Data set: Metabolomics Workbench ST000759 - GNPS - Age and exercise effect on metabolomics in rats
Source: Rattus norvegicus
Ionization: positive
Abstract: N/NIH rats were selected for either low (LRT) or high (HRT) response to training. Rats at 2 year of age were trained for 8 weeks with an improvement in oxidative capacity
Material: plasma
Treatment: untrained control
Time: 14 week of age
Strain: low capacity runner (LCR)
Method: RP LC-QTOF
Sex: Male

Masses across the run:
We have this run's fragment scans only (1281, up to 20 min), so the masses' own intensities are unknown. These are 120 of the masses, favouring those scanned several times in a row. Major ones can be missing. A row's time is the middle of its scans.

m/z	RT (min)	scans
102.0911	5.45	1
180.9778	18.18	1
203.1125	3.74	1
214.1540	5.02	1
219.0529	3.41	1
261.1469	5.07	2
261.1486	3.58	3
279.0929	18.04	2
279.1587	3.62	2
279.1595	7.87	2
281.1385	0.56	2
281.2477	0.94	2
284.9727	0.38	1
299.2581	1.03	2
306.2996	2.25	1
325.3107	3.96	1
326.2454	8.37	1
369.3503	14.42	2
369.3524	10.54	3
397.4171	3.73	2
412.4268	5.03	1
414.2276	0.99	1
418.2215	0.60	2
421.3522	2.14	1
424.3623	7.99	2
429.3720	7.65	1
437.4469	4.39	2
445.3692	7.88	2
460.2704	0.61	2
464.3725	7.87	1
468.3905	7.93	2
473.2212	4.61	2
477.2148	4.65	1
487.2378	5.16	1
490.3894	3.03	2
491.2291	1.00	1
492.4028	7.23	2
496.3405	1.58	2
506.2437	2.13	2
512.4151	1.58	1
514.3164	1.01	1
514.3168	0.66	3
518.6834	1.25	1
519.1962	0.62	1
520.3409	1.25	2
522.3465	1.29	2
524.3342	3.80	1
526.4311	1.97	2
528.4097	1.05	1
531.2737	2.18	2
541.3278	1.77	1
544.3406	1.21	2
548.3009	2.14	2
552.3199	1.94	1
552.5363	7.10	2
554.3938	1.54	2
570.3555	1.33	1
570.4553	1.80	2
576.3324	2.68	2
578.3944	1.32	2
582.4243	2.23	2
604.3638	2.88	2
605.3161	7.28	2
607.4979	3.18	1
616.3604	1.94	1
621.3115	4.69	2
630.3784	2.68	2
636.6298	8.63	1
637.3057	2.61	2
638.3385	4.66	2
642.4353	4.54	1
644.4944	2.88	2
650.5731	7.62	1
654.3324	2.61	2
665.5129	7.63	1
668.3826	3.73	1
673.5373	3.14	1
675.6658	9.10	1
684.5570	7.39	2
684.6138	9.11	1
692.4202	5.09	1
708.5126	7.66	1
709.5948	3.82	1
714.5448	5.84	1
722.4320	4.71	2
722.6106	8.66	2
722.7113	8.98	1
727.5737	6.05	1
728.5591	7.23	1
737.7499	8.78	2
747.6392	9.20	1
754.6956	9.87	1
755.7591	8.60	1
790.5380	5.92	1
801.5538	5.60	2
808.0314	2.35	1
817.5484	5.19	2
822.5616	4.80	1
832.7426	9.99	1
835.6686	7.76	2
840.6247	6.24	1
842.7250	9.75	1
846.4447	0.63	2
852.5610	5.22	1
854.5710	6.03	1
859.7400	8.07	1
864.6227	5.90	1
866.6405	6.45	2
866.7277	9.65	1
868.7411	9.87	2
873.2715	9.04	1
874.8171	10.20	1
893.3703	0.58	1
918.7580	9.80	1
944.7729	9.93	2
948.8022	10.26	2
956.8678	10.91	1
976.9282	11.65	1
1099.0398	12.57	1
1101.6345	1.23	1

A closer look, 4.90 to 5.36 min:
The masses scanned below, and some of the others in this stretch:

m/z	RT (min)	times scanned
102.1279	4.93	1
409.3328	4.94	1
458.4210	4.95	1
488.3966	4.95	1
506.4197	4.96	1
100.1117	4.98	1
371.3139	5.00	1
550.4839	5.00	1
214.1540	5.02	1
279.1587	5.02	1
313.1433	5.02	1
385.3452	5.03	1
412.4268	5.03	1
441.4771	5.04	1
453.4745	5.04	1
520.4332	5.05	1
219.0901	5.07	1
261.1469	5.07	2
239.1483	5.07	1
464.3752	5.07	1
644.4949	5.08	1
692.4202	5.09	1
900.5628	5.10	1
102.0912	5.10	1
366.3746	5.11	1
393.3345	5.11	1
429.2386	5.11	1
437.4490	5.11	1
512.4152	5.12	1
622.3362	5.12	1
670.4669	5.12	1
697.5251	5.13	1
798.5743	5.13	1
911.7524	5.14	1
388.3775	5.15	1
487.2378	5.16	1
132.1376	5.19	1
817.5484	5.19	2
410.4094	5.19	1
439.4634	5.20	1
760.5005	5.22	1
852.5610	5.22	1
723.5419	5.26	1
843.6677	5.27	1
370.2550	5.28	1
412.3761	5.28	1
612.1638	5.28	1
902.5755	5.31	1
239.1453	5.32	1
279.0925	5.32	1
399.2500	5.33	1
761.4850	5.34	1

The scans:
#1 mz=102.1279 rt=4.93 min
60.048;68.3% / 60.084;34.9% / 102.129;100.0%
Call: Ion formula probably C6H16N+.

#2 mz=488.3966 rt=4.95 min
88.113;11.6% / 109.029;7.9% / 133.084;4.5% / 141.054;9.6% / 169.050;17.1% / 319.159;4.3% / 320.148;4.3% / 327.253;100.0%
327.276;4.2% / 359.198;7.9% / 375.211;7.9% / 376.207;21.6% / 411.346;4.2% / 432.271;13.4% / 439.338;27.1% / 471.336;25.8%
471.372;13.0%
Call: Ion formula probably C27H54NO6+.
Assigned peaks: 471.372: C27H51O6+ loss of NH3; 411.346: C25H47O4+ loss of C2H7NO2; 327.253: C19H35O4+ loss of C8H19NO2; 169.050: C8H9O4+; 141.054: C7H9O3+; 109.029: C6H5O2+

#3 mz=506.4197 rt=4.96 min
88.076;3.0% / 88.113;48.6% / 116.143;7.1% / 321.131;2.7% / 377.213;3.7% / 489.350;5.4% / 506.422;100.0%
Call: Small ions: 116.143 C7H18N+, 88.113 C5H14N+, 88.076 C4H10NO+. Tentative formulas, best first: C31H56NO4+ 0.39. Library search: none.

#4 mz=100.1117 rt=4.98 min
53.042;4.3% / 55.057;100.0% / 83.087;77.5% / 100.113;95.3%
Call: Ion formula probably C6H14N+. A better scan would help confirm this.

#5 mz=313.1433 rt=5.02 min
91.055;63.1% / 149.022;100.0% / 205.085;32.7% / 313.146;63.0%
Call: [M+H]+ of C19H20O4; probably Benzyl butyl phthalate, CCCCOC(=O)c1ccccc1C(=O)OCc1ccccc1 or a near isomer. Estimated probability 0.81. Class: Benzene and substituted derivatives.
Ranked candidates for C19H20O4 [M+H]+: Benzyl butyl phthalate, CCCCOC(=O)c1ccccc1C(=O)OCc1ccccc1 0.45; none of these 0.55
Assigned peaks: 313.146: C19H21O4+ precursor; 205.085: C12H13O3+ loss of C7H8O; 149.022: C8H5O3+ loss of C11H16O; 91.055: C7H7+

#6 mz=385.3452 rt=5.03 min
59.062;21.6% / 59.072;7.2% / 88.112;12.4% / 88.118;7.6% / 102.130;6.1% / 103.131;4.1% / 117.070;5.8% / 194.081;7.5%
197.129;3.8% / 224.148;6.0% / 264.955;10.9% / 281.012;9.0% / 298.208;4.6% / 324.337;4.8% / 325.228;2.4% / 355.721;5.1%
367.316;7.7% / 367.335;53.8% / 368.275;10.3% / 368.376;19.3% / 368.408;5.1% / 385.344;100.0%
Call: Mass differences fit H2O to 367.335. Small ions: 117.070 C9H9+, 88.112 C5H14N+. No confident formula. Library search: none.

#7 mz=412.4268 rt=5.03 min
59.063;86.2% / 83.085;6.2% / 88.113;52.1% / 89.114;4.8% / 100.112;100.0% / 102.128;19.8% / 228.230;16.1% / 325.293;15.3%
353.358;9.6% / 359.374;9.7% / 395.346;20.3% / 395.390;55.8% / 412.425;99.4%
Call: Small ions: 102.128 C6H16N+, 100.112 C6H14N+, 88.113 C5H14N+, 83.085 C6H11+. No confident formula. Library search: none.

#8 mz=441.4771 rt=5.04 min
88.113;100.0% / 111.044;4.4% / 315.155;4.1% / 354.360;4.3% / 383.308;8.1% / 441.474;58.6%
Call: Small ions: 88.113 C5H14N+. Tentative formulas, best first: C28H61N2O+ 0.15. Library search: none.

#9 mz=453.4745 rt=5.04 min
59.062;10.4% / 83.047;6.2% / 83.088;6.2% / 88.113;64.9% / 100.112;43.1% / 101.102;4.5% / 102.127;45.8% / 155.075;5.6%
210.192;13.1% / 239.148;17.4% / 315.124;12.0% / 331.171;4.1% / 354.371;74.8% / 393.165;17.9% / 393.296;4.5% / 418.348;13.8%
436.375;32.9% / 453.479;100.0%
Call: Small ions: 102.127 C6H16N+, 100.112 C6H14N+, 88.113 C5H14N+, 59.062 C2H7N2+. No confident formula. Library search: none.

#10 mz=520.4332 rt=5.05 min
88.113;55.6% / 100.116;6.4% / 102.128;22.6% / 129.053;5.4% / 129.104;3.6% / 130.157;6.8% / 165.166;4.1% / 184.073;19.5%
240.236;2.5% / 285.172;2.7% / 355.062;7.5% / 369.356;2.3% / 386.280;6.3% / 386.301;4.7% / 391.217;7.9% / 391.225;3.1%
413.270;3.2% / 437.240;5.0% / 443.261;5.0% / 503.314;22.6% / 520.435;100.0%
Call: Small ions: 102.128 C6H16N+, 88.113 C5H14N+. No confident formula. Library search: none.

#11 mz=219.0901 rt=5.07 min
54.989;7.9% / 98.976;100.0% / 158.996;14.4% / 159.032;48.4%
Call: Reads as metal adduct ion. Estimated probability 0.71.

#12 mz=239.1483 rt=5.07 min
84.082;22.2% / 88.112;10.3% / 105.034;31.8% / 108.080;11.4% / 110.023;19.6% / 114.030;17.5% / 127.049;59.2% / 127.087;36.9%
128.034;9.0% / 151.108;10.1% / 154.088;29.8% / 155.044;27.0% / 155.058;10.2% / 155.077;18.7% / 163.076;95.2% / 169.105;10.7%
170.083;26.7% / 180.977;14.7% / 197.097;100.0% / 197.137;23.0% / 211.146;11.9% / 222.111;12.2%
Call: Mass differences fit C2H2O to 197.137. Small ions: 88.112 C5H14N+, 84.082 C5H10N+. No confident formula. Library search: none.

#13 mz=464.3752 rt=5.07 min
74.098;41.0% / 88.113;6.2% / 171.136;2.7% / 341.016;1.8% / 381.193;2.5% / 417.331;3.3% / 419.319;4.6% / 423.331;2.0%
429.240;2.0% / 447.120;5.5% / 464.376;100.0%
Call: Ion formula probably C28H50NO4+. A better scan would help confirm this.

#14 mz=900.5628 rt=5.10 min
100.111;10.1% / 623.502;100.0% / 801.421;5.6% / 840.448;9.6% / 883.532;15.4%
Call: Ion formula probably C47H83NO13P+. Estimated probability 0.82. Class: Glycerophospholipids.
Assigned peaks: 883.532: C47H80O13P+ loss of NH3

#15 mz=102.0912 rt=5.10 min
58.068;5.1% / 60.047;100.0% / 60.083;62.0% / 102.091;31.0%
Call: Ion formula probably C5H12NO+.

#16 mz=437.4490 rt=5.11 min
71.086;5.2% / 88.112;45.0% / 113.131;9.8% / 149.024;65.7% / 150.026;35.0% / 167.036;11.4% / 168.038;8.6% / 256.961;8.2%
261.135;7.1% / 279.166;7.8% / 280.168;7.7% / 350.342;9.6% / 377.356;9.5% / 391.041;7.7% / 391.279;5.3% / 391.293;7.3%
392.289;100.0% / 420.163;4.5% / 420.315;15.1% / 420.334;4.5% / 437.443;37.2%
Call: Small ions: 88.112 C5H14N+, 71.086 C5H11+. No confident formula. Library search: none.

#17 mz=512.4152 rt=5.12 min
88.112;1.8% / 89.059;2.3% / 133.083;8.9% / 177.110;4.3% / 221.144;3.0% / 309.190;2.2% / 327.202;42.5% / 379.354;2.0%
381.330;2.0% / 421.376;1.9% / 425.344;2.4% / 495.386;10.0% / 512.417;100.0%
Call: Mass differences fit NH3 to 495.386. Small ions: 89.059 C4H9O2+. No confident formula. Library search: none.

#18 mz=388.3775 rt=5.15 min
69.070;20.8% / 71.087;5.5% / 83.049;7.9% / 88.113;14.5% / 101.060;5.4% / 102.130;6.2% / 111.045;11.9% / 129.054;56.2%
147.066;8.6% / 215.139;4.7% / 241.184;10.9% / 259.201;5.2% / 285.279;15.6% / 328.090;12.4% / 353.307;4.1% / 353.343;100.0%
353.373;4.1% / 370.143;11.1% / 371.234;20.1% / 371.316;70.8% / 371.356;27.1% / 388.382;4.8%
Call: Ion formula probably C23H50NO3+.

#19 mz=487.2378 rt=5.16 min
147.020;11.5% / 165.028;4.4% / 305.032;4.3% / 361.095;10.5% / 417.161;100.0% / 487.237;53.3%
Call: Likely formula C24H40O6P2 ([M+H]+, ion C24H41O6P2+). Estimated probability 0.78.
Ranked candidates for C24H40O6P2 [M+H]+: CC(C)(C)COP1OCC2(CO1)COP(Oc1ccc(C(C)(C)C)cc1C(C)(C)C)OC2 (in silico) 0.20; none of these 0.80
Assigned peaks: 487.237: C24H41O6P2+ precursor; 417.161: C19H31O6P2+ loss of C5H10; 361.095: C15H23O6P2+ loss of C9H18; 305.032: C11H15O6P2+ loss of C13H26; 147.020: C5H8O3P+

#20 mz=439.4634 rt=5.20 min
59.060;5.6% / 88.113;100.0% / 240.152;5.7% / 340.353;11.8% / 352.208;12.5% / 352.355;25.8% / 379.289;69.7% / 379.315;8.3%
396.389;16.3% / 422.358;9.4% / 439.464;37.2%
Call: Ion formula probably C28H59N2O+. A better scan would help confirm this.

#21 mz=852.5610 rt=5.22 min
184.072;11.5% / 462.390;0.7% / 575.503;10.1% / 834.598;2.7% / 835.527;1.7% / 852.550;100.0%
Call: The ion is C43H83NO13P+. Estimated probability 0.93. Class: Glycerophospholipids. A better scan would help confirm this.
Assigned peaks: 575.503: C37H67O4+; 184.072: C5H15NO4P+

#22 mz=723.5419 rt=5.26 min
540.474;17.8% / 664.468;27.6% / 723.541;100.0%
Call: Tentatively the lipid SM 34:2;O2 (C39H77N2O6P, [M+Na]+). Estimated probability 0.56.
Assigned peaks: 723.541: C39H77N2NaO6P+ precursor; 664.468: C36H68NNaO6P+ loss of C3H9N

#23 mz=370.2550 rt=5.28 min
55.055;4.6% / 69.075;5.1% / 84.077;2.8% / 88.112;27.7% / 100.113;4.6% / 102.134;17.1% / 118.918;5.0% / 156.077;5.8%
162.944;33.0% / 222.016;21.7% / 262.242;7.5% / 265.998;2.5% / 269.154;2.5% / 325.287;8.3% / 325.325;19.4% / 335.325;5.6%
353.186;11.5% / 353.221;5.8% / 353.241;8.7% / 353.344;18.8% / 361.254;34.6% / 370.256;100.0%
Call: Small ions: 100.113 C6H14N+, 88.112 C5H14N+, 55.055 C4H7+. No confident formula. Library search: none.

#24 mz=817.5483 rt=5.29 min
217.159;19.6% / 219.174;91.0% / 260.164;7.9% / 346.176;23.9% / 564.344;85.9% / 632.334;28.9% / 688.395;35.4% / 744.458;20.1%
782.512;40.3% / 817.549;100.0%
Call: Likely formula C48H69N3O7 ([M+NH4]+, ion C48H73N4O7+). Estimated probability 0.74. Class: Benzene and substituted derivatives.
Ranked candidates for C48H69N3O7 [M+NH4]+: CC(C)(C)c1cc(Cn2c(=O)n(Cc3cc(C(C)(C)C)c(O)c(C(C)(C)C)c3)c(=O)n(C(O)c3cc(C(C)(C)C)c(O)c(C(C)(C)C)c3)c2=O)cc(C(C)(C)C)c1O (in silico) 0.12; CC(C)(C)c1cc(Cn2c(=O)n(Cc3cc(C(C)(C)C)c(O)c(C(C)(C)C)c3)c(=O)n(Cc3cc(C(C)(C)C)c(O)c(C(C)(C)CO)c3)c2=O)cc(C(C)(C)C)c1O (in silico) 0.04; none of these 0.84
Assigned peaks: 817.549: C48H73N4O7+ precursor; 782.512: C48H68N3O6+ loss of H2O + NH3; 744.458: C44H62N3O7+ loss of C4H11N; 688.395: C40H54N3O7+ loss of C8H19N; 632.334: C36H46N3O7+ loss of C12H27N; 564.344: C33H46N3O5+; 346.176: C18H24N3O4+; 260.164: C16H22NO2+; 219.174: C15H23O+; 217.159: C15H21O+

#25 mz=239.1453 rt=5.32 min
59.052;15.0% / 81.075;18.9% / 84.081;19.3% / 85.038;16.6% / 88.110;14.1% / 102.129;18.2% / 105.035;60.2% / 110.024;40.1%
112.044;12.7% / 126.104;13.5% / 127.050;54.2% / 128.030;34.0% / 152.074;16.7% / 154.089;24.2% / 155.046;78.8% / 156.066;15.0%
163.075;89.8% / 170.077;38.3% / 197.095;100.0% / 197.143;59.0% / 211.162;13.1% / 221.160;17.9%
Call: No confident formula. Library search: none.

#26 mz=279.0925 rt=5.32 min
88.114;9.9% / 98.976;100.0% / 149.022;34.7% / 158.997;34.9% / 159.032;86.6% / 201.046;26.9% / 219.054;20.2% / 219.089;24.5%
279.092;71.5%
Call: Reads as metal adduct ion. Estimated probability 0.62.

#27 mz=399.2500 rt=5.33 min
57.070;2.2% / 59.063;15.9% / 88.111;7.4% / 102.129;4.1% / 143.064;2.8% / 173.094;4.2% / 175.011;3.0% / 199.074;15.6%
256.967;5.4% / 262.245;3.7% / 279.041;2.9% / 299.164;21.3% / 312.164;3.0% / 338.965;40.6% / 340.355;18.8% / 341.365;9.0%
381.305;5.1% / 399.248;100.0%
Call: Ion formula probably C18H40O7P+.

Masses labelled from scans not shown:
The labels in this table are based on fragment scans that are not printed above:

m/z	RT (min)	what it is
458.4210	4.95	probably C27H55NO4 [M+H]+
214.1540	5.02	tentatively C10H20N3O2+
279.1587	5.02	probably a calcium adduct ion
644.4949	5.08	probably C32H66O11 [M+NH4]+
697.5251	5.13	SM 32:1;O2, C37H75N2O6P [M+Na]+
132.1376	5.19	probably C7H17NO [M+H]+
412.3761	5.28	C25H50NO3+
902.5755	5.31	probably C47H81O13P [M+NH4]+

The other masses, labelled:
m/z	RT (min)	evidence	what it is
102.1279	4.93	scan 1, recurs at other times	tentatively C6H16N+ (perhaps background, or a peak's tail)
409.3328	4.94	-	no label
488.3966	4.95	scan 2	tentatively C27H54NO6+
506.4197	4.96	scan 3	no label
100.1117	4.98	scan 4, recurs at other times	tentatively C6H14N+ (perhaps background, or a peak's tail)
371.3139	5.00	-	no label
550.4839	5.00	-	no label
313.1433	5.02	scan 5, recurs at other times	likely Benzyl butyl phthalate or an isomer, C19H20O4 [M+H]+, usually a lab contaminant (perhaps background, or a peak's tail)
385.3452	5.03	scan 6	no label
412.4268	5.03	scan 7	no label
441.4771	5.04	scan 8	no label
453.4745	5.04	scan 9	no label
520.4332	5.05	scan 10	no label
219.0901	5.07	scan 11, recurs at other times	probably a metal adduct ion (perhaps background, or a peak's tail)
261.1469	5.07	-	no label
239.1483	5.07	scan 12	no label
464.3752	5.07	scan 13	tentatively C28H50NO4+
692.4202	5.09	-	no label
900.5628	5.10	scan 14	tentatively C47H83NO13P+
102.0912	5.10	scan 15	tentatively C5H12NO+
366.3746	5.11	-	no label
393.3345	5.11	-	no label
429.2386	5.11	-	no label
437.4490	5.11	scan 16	no label
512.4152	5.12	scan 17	no label
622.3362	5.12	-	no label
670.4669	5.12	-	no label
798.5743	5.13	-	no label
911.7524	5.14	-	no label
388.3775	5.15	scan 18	tentatively C23H50NO3+
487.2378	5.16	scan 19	probably C24H40O6P2 [M+H]+
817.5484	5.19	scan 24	probably C48H69N3O7 [M+NH4]+
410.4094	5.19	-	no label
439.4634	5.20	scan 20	tentatively C28H59N2O+
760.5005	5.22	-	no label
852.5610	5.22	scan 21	probably C43H83NO13P+
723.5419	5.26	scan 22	tentatively SM 34:2;O2, C39H77N2O6P [M+Na]+
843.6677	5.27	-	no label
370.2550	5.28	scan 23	no label
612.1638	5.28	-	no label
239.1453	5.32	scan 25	no label
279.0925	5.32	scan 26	probably a metal adduct ion
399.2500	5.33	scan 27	tentatively C18H40O7P+
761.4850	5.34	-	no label